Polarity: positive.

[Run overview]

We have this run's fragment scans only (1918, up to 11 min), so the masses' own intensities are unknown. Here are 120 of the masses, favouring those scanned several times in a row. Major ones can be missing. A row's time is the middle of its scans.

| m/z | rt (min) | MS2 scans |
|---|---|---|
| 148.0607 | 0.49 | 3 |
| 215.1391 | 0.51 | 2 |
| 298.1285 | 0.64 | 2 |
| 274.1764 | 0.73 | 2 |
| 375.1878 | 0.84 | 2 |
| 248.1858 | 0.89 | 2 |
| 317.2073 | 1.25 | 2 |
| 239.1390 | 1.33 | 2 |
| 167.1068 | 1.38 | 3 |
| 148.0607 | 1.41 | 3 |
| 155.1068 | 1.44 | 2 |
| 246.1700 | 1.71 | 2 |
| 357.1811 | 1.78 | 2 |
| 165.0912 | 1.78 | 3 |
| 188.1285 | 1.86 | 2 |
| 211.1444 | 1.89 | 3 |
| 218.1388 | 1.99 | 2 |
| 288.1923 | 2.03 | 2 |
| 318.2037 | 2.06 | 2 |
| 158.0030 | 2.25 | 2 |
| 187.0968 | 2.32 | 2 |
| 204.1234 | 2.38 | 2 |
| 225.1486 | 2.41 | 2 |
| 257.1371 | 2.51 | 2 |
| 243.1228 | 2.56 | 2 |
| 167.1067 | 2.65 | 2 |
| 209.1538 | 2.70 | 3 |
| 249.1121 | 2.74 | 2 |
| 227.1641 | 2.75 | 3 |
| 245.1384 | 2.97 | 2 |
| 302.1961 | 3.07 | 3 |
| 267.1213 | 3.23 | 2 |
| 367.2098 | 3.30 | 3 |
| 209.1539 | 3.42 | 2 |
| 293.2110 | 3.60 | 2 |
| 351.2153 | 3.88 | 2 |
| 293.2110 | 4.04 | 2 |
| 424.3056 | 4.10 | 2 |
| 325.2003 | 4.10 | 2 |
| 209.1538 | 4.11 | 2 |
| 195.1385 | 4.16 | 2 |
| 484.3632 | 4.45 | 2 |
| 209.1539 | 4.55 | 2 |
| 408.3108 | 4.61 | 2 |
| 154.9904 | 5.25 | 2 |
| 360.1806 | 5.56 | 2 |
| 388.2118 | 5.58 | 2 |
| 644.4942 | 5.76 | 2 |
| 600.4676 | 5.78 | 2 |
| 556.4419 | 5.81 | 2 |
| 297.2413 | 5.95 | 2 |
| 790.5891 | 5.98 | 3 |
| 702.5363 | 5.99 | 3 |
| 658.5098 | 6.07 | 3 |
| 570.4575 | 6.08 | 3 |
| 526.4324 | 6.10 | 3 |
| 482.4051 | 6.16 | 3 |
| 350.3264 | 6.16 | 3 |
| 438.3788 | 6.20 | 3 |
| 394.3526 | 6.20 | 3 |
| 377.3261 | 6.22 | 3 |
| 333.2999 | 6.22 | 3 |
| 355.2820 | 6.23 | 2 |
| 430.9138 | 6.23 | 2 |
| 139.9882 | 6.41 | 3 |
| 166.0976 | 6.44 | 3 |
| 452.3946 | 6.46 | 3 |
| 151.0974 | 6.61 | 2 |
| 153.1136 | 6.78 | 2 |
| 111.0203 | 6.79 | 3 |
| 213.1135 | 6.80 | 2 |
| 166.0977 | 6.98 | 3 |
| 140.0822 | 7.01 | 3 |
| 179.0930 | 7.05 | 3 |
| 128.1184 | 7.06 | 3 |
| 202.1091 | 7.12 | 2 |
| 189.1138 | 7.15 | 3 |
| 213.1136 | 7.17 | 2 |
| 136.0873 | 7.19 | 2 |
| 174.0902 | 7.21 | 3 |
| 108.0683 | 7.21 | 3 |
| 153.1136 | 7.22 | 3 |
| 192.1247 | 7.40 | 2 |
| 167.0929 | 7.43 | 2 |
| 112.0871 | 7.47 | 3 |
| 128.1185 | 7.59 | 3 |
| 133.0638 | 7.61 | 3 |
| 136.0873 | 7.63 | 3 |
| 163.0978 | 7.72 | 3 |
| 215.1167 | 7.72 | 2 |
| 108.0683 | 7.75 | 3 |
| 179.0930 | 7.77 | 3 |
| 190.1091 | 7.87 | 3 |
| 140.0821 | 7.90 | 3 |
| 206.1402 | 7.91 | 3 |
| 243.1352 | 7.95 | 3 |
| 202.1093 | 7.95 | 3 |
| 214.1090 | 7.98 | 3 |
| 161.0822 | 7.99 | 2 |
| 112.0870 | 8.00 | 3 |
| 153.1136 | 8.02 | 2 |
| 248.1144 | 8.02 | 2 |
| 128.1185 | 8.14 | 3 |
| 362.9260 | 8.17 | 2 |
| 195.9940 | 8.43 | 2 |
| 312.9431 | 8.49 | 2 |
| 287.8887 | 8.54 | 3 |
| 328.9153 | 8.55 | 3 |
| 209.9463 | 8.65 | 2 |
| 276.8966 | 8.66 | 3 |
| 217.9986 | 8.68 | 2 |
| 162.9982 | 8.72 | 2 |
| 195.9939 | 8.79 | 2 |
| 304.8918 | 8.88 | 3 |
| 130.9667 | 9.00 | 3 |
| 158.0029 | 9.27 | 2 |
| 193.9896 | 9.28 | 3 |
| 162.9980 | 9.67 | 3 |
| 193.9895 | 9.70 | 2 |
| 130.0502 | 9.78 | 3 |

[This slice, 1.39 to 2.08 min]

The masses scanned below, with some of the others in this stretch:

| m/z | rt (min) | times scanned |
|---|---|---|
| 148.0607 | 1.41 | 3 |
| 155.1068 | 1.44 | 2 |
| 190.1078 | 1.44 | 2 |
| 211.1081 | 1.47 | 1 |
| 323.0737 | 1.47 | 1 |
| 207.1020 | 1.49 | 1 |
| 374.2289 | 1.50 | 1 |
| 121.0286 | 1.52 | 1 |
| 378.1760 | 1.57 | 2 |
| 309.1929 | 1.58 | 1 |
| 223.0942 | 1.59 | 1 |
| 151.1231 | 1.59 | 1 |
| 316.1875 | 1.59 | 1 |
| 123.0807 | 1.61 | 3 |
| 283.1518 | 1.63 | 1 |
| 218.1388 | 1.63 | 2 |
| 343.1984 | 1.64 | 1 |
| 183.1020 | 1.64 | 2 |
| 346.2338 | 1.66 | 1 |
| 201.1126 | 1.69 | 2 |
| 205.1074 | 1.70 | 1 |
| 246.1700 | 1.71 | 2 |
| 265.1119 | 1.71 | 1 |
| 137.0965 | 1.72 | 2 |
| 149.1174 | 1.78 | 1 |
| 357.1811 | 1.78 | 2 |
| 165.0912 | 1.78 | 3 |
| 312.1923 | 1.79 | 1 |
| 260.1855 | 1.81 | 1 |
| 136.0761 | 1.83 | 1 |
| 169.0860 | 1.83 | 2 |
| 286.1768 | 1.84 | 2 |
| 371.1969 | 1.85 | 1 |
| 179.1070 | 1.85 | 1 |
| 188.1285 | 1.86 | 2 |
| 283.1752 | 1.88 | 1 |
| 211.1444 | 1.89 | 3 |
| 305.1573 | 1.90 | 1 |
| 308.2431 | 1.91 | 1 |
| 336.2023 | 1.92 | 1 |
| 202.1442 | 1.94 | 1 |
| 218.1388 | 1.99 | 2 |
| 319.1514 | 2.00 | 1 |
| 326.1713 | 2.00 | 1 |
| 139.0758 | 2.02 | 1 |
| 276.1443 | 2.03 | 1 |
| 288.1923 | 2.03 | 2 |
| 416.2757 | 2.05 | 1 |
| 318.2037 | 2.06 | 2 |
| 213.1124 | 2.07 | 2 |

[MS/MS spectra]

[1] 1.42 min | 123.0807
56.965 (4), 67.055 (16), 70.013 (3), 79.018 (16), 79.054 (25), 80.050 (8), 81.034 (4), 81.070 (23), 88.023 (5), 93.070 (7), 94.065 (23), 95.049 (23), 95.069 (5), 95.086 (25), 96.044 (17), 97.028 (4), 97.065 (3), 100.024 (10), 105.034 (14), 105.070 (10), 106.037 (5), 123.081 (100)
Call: Composition C8H11O+; not identified further. Possibly formed in the source.
Annotated peaks: m/z 67.055 C5H7+ (C3H4O lost); m/z 79.018 C5H3O+ (C3H8 lost); m/z 79.054 C6H7+ (C2H4O lost); m/z 81.034 C5H5O+ (C3H6 lost); m/z 81.070 C6H9+ (C2H2O lost); m/z 93.070 C7H9+ (CH2O lost); m/z 95.049 C6H7O+ (C2H4 lost); m/z 95.086 C7H11+ (CO lost); m/z 97.065 C6H9O+ (C2H2 lost); m/z 105.070 C8H9+ (H2O lost); m/z 123.081 C8H11O+ (precursor)

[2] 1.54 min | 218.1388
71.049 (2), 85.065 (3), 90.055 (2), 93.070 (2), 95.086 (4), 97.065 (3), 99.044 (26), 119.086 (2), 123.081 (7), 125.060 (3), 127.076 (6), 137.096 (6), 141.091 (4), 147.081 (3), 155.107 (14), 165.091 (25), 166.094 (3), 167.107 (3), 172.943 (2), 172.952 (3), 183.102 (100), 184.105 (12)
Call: Likely formula C10H16O4 ([M+NH4]+, ion C10H20NO4+).
Structure candidates for C10H16O4 [M+NH4]+, most likely first: 6,9-dioxo-decanoic acid, CC(=O)CCC(=O)CCCCC(=O)O, p=0.18; not listed, p=0.82
Annotated peaks: m/z 99.044 C5H7O2+ (C5H13NO2 lost); m/z 123.081 C8H11O+; m/z 127.076 C7H11O2+ (C3H9NO2 lost); m/z 137.096 C9H13O+; m/z 155.107 C9H15O2+ (CH5NO2 lost); m/z 165.091 C10H13O2+ (2 H2O + NH3 lost); m/z 183.102 C10H15O3+ (H2O + NH3 lost)

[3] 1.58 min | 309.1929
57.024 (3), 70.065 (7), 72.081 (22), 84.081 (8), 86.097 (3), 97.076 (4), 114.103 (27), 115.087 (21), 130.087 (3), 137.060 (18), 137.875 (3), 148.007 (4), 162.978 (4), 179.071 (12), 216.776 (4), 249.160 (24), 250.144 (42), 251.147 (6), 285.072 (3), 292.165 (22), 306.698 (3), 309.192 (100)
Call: Likely formula C15H24N4O3 ([M+H]+, ion C15H25N4O3+).
Structure candidates for C15H24N4O3 [M+H]+, most likely first: COc1cc(CCC(=O)NCCCCNC(=N)N)ccc1O (in silico), p=0.13; COc1ccc(CCC(=O)NCCCCNC(=N)N)cc1O (in silico), p=0.07; not listed, p=0.80
Annotated peaks: m/z 70.065 C4H8N+; m/z 72.081 C4H10N+; m/z 84.081 C5H10N+; m/z 86.097 C5H12N+; m/z 97.076 C5H9N2+; m/z 114.103 C5H12N3+ (C10H13NO3 lost); m/z 115.087 C5H11N2O+ (C10H14N2O2 lost); m/z 130.087 C6H12NO2+ (C9H13N3O lost); m/z 137.060 C8H9O2+ (C7H16N4O lost); m/z 179.071 C10H11O3+ (C5H14N4 lost); m/z 249.160 C14H21N2O2+ (CH4N2O lost); m/z 250.144 C14H20NO3+ (CH5N3 lost); m/z 292.165 C15H22N3O3+ (NH3 lost); m/z 309.192 C15H25N4O3+ (precursor)

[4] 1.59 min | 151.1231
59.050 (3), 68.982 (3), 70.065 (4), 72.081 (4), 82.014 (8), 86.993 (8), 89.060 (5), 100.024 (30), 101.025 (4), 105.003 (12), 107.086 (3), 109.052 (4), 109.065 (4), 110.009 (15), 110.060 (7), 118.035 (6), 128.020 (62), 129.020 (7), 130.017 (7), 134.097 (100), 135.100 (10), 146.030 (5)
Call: Ion formula probably C9H15N2+. The call may need more than this one scan. Some main peaks are unassigned, so the spectrum may be mixed.

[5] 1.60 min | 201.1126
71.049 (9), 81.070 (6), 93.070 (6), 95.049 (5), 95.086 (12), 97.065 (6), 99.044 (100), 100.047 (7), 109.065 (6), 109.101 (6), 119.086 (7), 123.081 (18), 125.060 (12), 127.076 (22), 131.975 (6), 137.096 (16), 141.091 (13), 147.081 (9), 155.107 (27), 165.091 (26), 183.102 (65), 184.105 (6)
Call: Appears at about the same time as scan 2, and the two masses fit one molecule, C10H16O4, as [M+NH4]+ there and [M+H]+ here. The ion is then C10H17O4+.
Annotated peaks: m/z 71.049 C4H7O+ (C6H10O3 lost); m/z 81.070 C6H9+ (C4H8O4 lost); m/z 93.070 C7H9+ (C3H8O4 lost); m/z 95.049 C6H7O+ (C4H10O3 lost); m/z 95.086 C7H11+ (C3H6O4 lost); m/z 97.065 C6H9O+ (C4H8O3 lost); m/z 99.044 C5H7O2+ (C5H10O2 lost); m/z 109.065 C7H9O+ (C3H8O3 lost); m/z 109.101 C8H13+ (C2H4O4 lost); m/z 119.086 C9H11+; m/z 123.081 C8H11O+ (C2H6O3 lost); m/z 125.060 C7H9O2+ (C3H8O2 lost); m/z 127.076 C7H11O2+ (C3H6O2 lost); m/z 137.096 C9H13O+ (CH2O2 + H2O lost); m/z 141.091 C8H13O2+ (C2H4O2 lost); m/z 147.081 C10H11O+ (3 H2O lost); m/z 155.107 C9H15O2+ (CH2O2 lost); m/z 165.091 C10H13O2+ (2 H2O lost); m/z 183.102 C10H15O3+ (H2O lost)

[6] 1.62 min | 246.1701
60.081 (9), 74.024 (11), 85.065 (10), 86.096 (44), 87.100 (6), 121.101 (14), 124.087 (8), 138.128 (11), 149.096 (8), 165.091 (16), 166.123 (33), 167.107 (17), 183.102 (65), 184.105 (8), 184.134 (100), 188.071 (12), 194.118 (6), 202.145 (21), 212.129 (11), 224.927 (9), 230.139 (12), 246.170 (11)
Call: Composition C12H24NO4+; not identified further.
Annotated peaks: m/z 60.081 C3H10N+ (C9H14O4 lost); m/z 74.024 C2H4NO2+ (C10H20O2 lost); m/z 85.065 C5H9O+ (C7H15NO3 lost); m/z 86.096 C5H12N+ (C7H12O4 lost); m/z 121.101 C9H13+; m/z 138.128 C9H16N+ (C3H8O4 lost); m/z 149.096 C10H13O+; m/z 165.091 C10H13O2+; m/z 166.123 C10H16NO+; m/z 167.107 C10H15O2+; m/z 183.102 C10H15O3+; m/z 184.134 C10H18NO2+ (C2H6O2 lost); m/z 194.118 C11H16NO2+; m/z 202.145 C10H20NO3+ (C2H4O lost); m/z 212.129 C11H18NO3+; m/z 230.139 C11H20NO4+ (CH4 lost); m/z 246.170 C12H24NO4+ (precursor)

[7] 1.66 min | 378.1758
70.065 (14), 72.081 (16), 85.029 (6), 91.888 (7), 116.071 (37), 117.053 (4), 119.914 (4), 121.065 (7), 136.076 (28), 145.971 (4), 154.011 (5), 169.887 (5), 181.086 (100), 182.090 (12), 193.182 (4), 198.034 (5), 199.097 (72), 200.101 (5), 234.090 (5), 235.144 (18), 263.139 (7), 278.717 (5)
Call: Composition C16H28NO9+; not identified further.
Annotated peaks: m/z 85.029 C4H5O2+; m/z 121.065 C8H9O+; m/z 181.086 C10H13O3+ (C6H15NO6 lost); m/z 199.097 C10H15O4+ (C6H13NO5 lost)

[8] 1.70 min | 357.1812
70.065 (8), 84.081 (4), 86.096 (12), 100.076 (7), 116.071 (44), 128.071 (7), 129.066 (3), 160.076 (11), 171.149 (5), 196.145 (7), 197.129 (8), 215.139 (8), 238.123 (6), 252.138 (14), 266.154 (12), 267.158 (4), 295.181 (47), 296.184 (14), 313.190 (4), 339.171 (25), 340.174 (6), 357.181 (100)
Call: Likely formula C20H24N2O4 ([M+H]+, ion C20H25N2O4+).
Annotated peaks: m/z 70.065 C4H8N+; m/z 84.081 C5H10N+; m/z 86.096 C5H12N+; m/z 100.076 C5H10NO+; m/z 116.071 C5H10NO2+; m/z 128.071 C6H10NO2+; m/z 129.066 C5H9N2O2+; m/z 160.076 C10H10NO+ (C10H15NO3 lost); m/z 171.149 C9H19N2O+ (C11H6O3 lost); m/z 197.129 C10H17N2O2+ (C10H8O2 lost); m/z 215.139 C10H19N2O3+ (C10H6O lost); m/z 238.123 C16H16NO+ (C4H9NO3 lost); m/z 252.138 C17H18NO+ (C3H7NO3 lost); m/z 266.154 C18H20NO+ (C2H5NO3 lost); m/z 295.181 C19H23N2O+ (CH2O3 lost); m/z 313.190 C19H25N2O2+ (CO2 lost); m/z 339.171 C20H23N2O3+ (H2O lost); m/z 357.181 C20H25N2O4+ (precursor)

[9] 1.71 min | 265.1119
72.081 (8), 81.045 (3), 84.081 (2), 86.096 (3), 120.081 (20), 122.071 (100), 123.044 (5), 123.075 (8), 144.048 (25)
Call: Composition C12H17N4OS+; not identified further. Likely class: Diazines.
Annotated peaks: m/z 72.081 C4H10N+ (C8H7N3OS lost); m/z 120.081 C8H10N+ (C4H7N3OS lost); m/z 122.071 C6H8N3+ (C6H9NOS lost); m/z 144.048 C6H10NOS+ (C6H7N3 lost)

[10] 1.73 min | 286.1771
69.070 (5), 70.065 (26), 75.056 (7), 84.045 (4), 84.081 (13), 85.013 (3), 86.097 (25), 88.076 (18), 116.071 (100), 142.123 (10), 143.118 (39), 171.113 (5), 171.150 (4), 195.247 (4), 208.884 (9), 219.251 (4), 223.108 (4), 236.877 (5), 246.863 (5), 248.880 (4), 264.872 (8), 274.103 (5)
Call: Likely formula C13H23N3O4 ([M+H]+, ion C13H24N3O4+).
Structure candidates for C13H23N3O4 [M+H]+, most likely first: Ala-Val-Pro, CC(N)C(=O)NC(C(=O)N1CCCC1C(=O)O)C(C)C, p=0.51; Val-Ala-Pro, CC(NC(=O)C(N)C(C)C)C(=O)N1CCCC1C(=O)O, p=0.04; CC(C)CC(N)C(=O)NCC(=O)N1CCCC1C(=O)O, p=0.04; not listed, p=0.41
Annotated peaks: m/z 69.070 C5H9+; m/z 70.065 C4H8N+; m/z 75.056 C2H7N2O+; m/z 84.081 C5H10N+; m/z 86.097 C5H12N+; m/z 88.076 C4H10NO+ (C9H14N2O3 lost); m/z 116.071 C5H10NO2+ (C8H14N2O2 lost); m/z 142.123 C8H16NO+ (C5H8N2O3 lost); m/z 143.118 C7H15N2O+ (C6H9NO3 lost); m/z 171.113 C8H15N2O2+ (C5H9NO2 lost); m/z 171.150 C9H19N2O+ (C4H5NO3 lost); m/z 223.108 C11H15N2O3+

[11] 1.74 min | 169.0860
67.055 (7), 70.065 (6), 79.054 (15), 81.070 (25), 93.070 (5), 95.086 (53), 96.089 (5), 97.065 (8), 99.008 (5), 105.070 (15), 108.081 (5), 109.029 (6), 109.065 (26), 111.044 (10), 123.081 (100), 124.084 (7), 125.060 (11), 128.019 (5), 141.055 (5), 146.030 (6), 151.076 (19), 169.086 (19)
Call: Composition C9H13O3+; not identified further.
Annotated peaks: m/z 67.055 C5H7+ (C4H6O3 lost); m/z 79.054 C6H7+ (C3H6O3 lost); m/z 81.070 C6H9+ (C3H4O3 lost); m/z 93.070 C7H9+ (C2H4O3 lost); m/z 95.086 C7H11+ (C2H2O3 lost); m/z 97.065 C6H9O+ (C3H4O2 lost); m/z 99.008 C4H3O3+ (C5H10 lost); m/z 105.070 C8H9+ (CH2O2 + H2O lost); m/z 109.029 C6H5O2+ (C3H8O lost); m/z 109.065 C7H9O+ (C2H4O2 lost); m/z 111.044 C6H7O2+ (C3H6O lost); m/z 123.081 C8H11O+ (CH2O2 lost); m/z 125.060 C7H9O2+ (C2H4O lost); m/z 141.055 C7H9O3+ (C2H4 lost); m/z 151.076 C9H11O2+ (H2O lost); m/z 169.086 C9H13O3+ (precursor)

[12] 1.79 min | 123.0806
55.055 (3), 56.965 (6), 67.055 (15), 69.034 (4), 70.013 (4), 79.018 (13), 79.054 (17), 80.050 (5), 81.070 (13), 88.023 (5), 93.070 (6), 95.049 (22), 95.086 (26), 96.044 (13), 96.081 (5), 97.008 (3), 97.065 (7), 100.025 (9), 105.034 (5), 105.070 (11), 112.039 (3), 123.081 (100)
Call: Composition C8H11O+; not identified further.
Annotated peaks: m/z 55.055 C4H7+ (C4H4O lost); m/z 67.055 C5H7+ (C3H4O lost); m/z 69.034 C4H5O+ (C4H6 lost); m/z 79.018 C5H3O+ (C3H8 lost); m/z 79.054 C6H7+ (C2H4O lost); m/z 81.070 C6H9+ (C2H2O lost); m/z 93.070 C7H9+ (CH2O lost); m/z 95.049 C6H7O+ (C2H4 lost); m/z 95.086 C7H11+ (CO lost); m/z 97.065 C6H9O+ (C2H2 lost); m/z 105.070 C8H9+ (H2O lost); m/z 123.081 C8H11O+ (precursor)

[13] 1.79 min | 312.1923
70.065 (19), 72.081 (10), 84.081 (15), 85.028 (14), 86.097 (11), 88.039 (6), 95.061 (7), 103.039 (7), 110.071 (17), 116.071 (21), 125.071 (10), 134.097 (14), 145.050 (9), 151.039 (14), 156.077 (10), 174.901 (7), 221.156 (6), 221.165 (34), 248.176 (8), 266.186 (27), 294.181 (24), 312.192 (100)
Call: Likely formula C15H25N3O4 ([M+H]+, ion C15H26N3O4+).
Structure candidates for C15H25N3O4 [M+H]+, most likely first: CCCCCC1OC(O)CC1n1cnc(CC(N)C(=O)O)c1, p=0.19; not listed, p=0.81
Annotated peaks: m/z 70.065 C4H8N+; m/z 72.081 C4H10N+; m/z 84.081 C5H10N+; m/z 85.028 C4H5O2+; m/z 86.097 C5H12N+; m/z 88.039 C3H6NO2+; m/z 95.061 C5H7N2+; m/z 103.039 C4H7O3+; m/z 110.071 C5H8N3+; m/z 116.071 C5H10NO2+ (C10H16N2O2 lost); m/z 125.071 C6H9N2O+ (C9H17NO3 lost); m/z 134.097 C9H12N+ (C6H14N2O4 lost); m/z 145.050 C6H9O4+ (C9H17N3 lost); m/z 151.039 C8H7O3+ (C7H19N3O lost); m/z 156.077 C6H10N3O2+ (C9H16O2 lost); m/z 221.165 C13H21N2O+ (C2H5NO3 lost); m/z 248.176 C14H22N3O+ (CH2O2 + H2O lost); m/z 266.186 C14H24N3O2+ (CH2O2 lost); m/z 294.181 C15H24N3O3+ (H2O lost); m/z 312.192 C15H26N3O4+ (precursor)

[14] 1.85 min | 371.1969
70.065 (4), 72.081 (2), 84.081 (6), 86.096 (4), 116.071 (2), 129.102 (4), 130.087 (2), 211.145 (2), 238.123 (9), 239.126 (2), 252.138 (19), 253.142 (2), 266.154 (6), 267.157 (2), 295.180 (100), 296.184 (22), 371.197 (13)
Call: Ion formula probably C21H27N2O4+.
Annotated peaks: m/z 70.065 C4H8N+; m/z 84.081 C5H10N+; m/z 86.096 C5H12N+; m/z 238.123 C16H16NO+ (C5H11NO3 lost); m/z 252.138 C17H18NO+ (C4H9NO3 lost); m/z 266.154 C18H20NO+ (C3H7NO3 lost); m/z 295.180 C19H23N2O+ (C2H4O3 lost); m/z 371.197 C21H27N2O4+ (precursor)

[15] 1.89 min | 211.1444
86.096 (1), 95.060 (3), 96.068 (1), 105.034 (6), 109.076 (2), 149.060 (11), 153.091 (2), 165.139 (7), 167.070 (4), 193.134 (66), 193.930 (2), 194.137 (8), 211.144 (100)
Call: Likely formula C11H18N2O2 ([M+H]+, ion C11H19N2O2+).
Structure candidates for C11H18N2O2 [M+H]+, most likely first: 8-(1H-imidazol-5-yl)octanoic acid, O=C(O)CCCCCCCc1cnc[nH]1, p=0.38; not listed, p=0.62
Annotated peaks: m/z 95.060 C5H7N2+ (C6H12O2 lost); m/z 105.034 C7H5O+; m/z 165.139 C10H17N2+ (CH2O2 lost); m/z 193.134 C11H17N2O+ (H2O lost); m/z 211.144 C11H19N2O2+ (precursor)

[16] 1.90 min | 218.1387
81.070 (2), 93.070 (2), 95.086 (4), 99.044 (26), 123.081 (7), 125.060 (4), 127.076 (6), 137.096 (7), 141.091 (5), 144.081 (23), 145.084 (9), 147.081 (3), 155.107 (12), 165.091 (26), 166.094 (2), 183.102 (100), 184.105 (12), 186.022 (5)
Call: Likely formula C10H16O4 ([M+NH4]+, ion C10H20NO4+).
Structure candidates for C10H16O4 [M+NH4]+, most likely first: 6,9-dioxo-decanoic acid, CC(=O)CCC(=O)CCCCC(=O)O, p=0.17; not listed, p=0.83
Annotated peaks: m/z 95.086 C7H11+ (C3H9NO4 lost); m/z 99.044 C5H7O2+ (C5H13NO2 lost); m/z 123.081 C8H11O+; m/z 125.060 C7H9O2+; m/z 127.076 C7H11O2+ (C3H9NO2 lost); m/z 137.096 C9H13O+; m/z 141.091 C8H13O2+ (C2H7NO2 lost); m/z 155.107 C9H15O2+ (CH5NO2 lost); m/z 165.091 C10H13O2+ (2 H2O + NH3 lost); m/z 183.102 C10H15O3+ (H2O + NH3 lost)

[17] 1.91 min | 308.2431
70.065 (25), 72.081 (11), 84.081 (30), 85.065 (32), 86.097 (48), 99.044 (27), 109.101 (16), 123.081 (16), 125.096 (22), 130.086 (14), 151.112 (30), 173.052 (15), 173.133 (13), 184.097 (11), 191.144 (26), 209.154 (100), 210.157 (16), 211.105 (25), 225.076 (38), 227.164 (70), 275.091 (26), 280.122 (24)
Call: Composition C15H34NO5+; not identified further.
Annotated peaks: m/z 85.065 C5H9O+; m/z 99.044 C5H7O2+; m/z 109.101 C8H13+; m/z 123.081 C8H11O+; m/z 125.096 C8H13O+; m/z 151.112 C10H15O+; m/z 191.144 C13H19O+; m/z 209.154 C13H21O2+; m/z 227.164 C13H23O3+

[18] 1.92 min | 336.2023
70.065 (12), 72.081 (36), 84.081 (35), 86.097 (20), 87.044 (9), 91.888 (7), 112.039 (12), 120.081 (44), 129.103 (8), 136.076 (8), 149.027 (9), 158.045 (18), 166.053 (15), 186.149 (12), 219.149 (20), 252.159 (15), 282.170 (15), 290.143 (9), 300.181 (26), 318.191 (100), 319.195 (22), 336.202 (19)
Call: Likely formula C15H29NO7 ([M+H]+, ion C15H30NO7+). A better scan would help confirm this.
Annotated peaks: m/z 70.065 C4H8N+; m/z 72.081 C4H10N+; m/z 84.081 C5H10N+; m/z 86.097 C5H12N+; m/z 87.044 C4H7O2+; m/z 112.039 C5H6NO2+; m/z 120.081 C8H10N+; m/z 136.076 C8H10NO+; m/z 158.045 C6H8NO4+; m/z 186.149 C10H20NO2+ (C5H10O5 lost); m/z 252.159 C14H22NO3+; m/z 282.170 C15H24NO4+ (3 H2O lost); m/z 300.181 C15H26NO5+ (2 H2O lost); m/z 318.191 C15H28NO6+ (H2O lost); m/z 336.202 C15H30NO7+ (precursor)

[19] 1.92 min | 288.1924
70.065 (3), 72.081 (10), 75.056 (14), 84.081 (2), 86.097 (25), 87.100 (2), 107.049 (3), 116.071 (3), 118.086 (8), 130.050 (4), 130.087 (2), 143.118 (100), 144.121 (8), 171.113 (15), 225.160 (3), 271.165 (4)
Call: Likely formula C13H25N3O4 ([M+H]+, ion C13H26N3O4+).
Structure candidates for C13H25N3O4 [M+H]+, most likely first: Gly-Ile-Val, CCC(C)C(NC(=O)CN)C(=O)NC(C(=O)O)C(C)C, p=0.23; Gly-Leu-Val, CC(C)CC(NC(=O)CN)C(=O)NC(C(=O)O)C(C)C, p=0.07; not listed, p=0.70
Annotated peaks: m/z 72.081 C4H10N+; m/z 75.056 C2H7N2O+; m/z 86.097 C5H12N+; m/z 118.086 C5H12NO2+ (C8H14N2O2 lost); m/z 130.050 C5H8NO3+ (C8H18N2O lost); m/z 143.118 C7H15N2O+ (C6H11NO3 lost); m/z 171.113 C8H15N2O2+ (C5H11NO2 lost); m/z 271.165 C13H23N2O4+ (NH3 lost)

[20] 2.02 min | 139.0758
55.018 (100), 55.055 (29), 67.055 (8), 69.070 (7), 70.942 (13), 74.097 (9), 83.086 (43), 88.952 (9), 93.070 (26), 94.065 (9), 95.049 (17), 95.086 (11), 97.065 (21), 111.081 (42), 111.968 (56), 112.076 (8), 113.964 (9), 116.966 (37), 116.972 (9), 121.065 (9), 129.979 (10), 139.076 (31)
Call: Composition C8H11O2+; not identified further.
Annotated peaks: m/z 55.018 C3H3O+ (C5H8O lost); m/z 55.055 C4H7+ (C4H4O2 lost); m/z 67.055 C5H7+ (C3H4O2 lost); m/z 69.070 C5H9+ (C3H2O2 lost); m/z 83.086 C6H11+ (C2O2 lost); m/z 93.070 C7H9+ (CH2O2 lost); m/z 95.049 C6H7O+ (C2H4O lost); m/z 95.086 C7H11+ (CO2 lost); m/z 97.065 C6H9O+ (C2H2O lost); m/z 111.081 C7H11O+ (CO lost); m/z 121.065 C8H9O+ (H2O lost); m/z 139.076 C8H11O2+ (precursor)

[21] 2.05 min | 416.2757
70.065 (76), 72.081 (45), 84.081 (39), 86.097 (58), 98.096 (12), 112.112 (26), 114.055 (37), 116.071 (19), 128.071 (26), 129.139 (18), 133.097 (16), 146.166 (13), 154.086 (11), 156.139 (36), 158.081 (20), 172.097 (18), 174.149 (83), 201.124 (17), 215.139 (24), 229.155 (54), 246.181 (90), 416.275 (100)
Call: Tentative formulas, best first: C20H38N3O6+ 0.52. Top candidate: [M+H]+ of C20H37N3O6. Under C20H38N3O6+: peaks explained: 246.181 C11H24N3O3+, 229.155 C11H21N2O3+, 215.139 C10H19N2O3+, 201.124 C9H17N2O3+, 174.149 C9H20NO2+, 172.097 C8H14NO3+, 158.081 C7H12NO3+, 156.139 C9H18NO+, 154.086 C8H12NO2+, 146.166 C7H20N3+, 133.097 C5H13N2O2+, 129.139 C7H17N2+, 128.071 C6H10NO2+, 116.071 C5H10NO2+, 114.055 C5H8NO2+, 112.112 C7H14N+, 98.096 C6H12N+, 86.097 C5H12N+, 84.081 C5H10N+, 72.081 C4H10N+, 70.065 C4H8N+.

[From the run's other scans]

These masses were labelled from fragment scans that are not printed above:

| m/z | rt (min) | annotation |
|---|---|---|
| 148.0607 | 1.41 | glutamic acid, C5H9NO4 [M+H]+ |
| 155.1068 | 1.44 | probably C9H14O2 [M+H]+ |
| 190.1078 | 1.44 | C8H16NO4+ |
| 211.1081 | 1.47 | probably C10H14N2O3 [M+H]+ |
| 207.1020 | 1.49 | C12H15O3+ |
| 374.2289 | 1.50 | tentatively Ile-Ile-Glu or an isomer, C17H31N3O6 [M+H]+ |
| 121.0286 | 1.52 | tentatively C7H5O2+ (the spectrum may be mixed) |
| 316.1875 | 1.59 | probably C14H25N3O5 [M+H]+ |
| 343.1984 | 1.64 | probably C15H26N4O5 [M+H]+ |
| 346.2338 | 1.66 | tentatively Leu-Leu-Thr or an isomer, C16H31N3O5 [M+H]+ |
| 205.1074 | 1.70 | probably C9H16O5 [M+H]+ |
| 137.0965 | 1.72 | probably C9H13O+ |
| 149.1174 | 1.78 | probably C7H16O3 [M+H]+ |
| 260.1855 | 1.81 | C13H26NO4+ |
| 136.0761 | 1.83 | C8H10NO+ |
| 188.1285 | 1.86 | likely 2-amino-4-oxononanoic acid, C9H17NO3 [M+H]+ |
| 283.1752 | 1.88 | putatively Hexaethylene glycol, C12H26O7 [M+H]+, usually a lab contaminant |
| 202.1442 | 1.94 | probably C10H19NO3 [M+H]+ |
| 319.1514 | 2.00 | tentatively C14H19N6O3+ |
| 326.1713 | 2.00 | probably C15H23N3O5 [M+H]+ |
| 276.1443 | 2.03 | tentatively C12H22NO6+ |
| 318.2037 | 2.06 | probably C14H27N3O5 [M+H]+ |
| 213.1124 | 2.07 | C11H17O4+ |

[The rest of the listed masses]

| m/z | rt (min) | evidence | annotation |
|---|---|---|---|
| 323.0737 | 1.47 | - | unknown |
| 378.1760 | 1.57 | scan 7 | C16H28NO9+ |
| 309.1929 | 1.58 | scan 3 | probably C15H24N4O3 [M+H]+ |
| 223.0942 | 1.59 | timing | probably [M+Na]+ of the molecule that gives 218.1388 (C10H16O4) |
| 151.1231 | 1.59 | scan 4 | tentatively C9H15N2+ (the spectrum may be mixed) |
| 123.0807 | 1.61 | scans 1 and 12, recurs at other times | C8H11O+ (perhaps background, or a peak's tail) |
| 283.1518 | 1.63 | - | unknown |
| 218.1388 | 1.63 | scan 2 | probably C10H16O4 [M+NH4]+ |
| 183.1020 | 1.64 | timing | probably [M+H-H2O]+ of the molecule that gives 218.1388 (C10H16O4) |
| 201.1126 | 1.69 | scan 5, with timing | probably [M+H]+ of the molecule that gives 218.1388 (C10H16O4) |
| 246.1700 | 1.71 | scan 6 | C12H24NO4+ |
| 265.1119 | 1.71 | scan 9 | C12H17N4OS+ |
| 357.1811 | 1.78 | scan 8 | probably C20H24N2O4 [M+H]+ |
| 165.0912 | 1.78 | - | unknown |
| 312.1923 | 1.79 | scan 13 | probably C15H25N3O4 [M+H]+ |
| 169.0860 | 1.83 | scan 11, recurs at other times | C9H13O3+ (perhaps background, or a peak's tail) |
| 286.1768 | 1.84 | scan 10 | probably C13H23N3O4 [M+H]+ |
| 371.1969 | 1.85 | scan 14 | tentatively C21H27N2O4+ |
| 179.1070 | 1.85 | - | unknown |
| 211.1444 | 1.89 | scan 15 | probably C11H18N2O2 [M+H]+ |
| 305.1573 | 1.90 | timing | probably [M+Na]+ of the molecule that gives 283.1752 (putatively Hexaethylene glycol), usually a lab contaminant |
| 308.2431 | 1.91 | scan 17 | C15H34NO5+ |
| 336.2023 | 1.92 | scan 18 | probably C15H29NO7 [M+H]+ |
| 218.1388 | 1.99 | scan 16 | probably C10H16O4 [M+NH4]+ |
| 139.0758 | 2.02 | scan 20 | C8H11O2+ |
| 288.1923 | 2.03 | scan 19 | probably C13H25N3O4 [M+H]+ |
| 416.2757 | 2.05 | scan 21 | unknown |

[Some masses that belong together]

- At 1.63 min, 4 masses probably come from one molecule, C10H16O4: 218.1388 [M+NH4]+, 201.1126 [M+H]+, 223.0942 [M+Na]+ and 183.1020 [M+H-H2O]+.
- At 1.88 min, 2 masses probably come from one molecule, putatively Hexaethylene glycol (C12H26O7), usually a lab contaminant: 283.1752 [M+H]+ and 305.1573 [M+Na]+.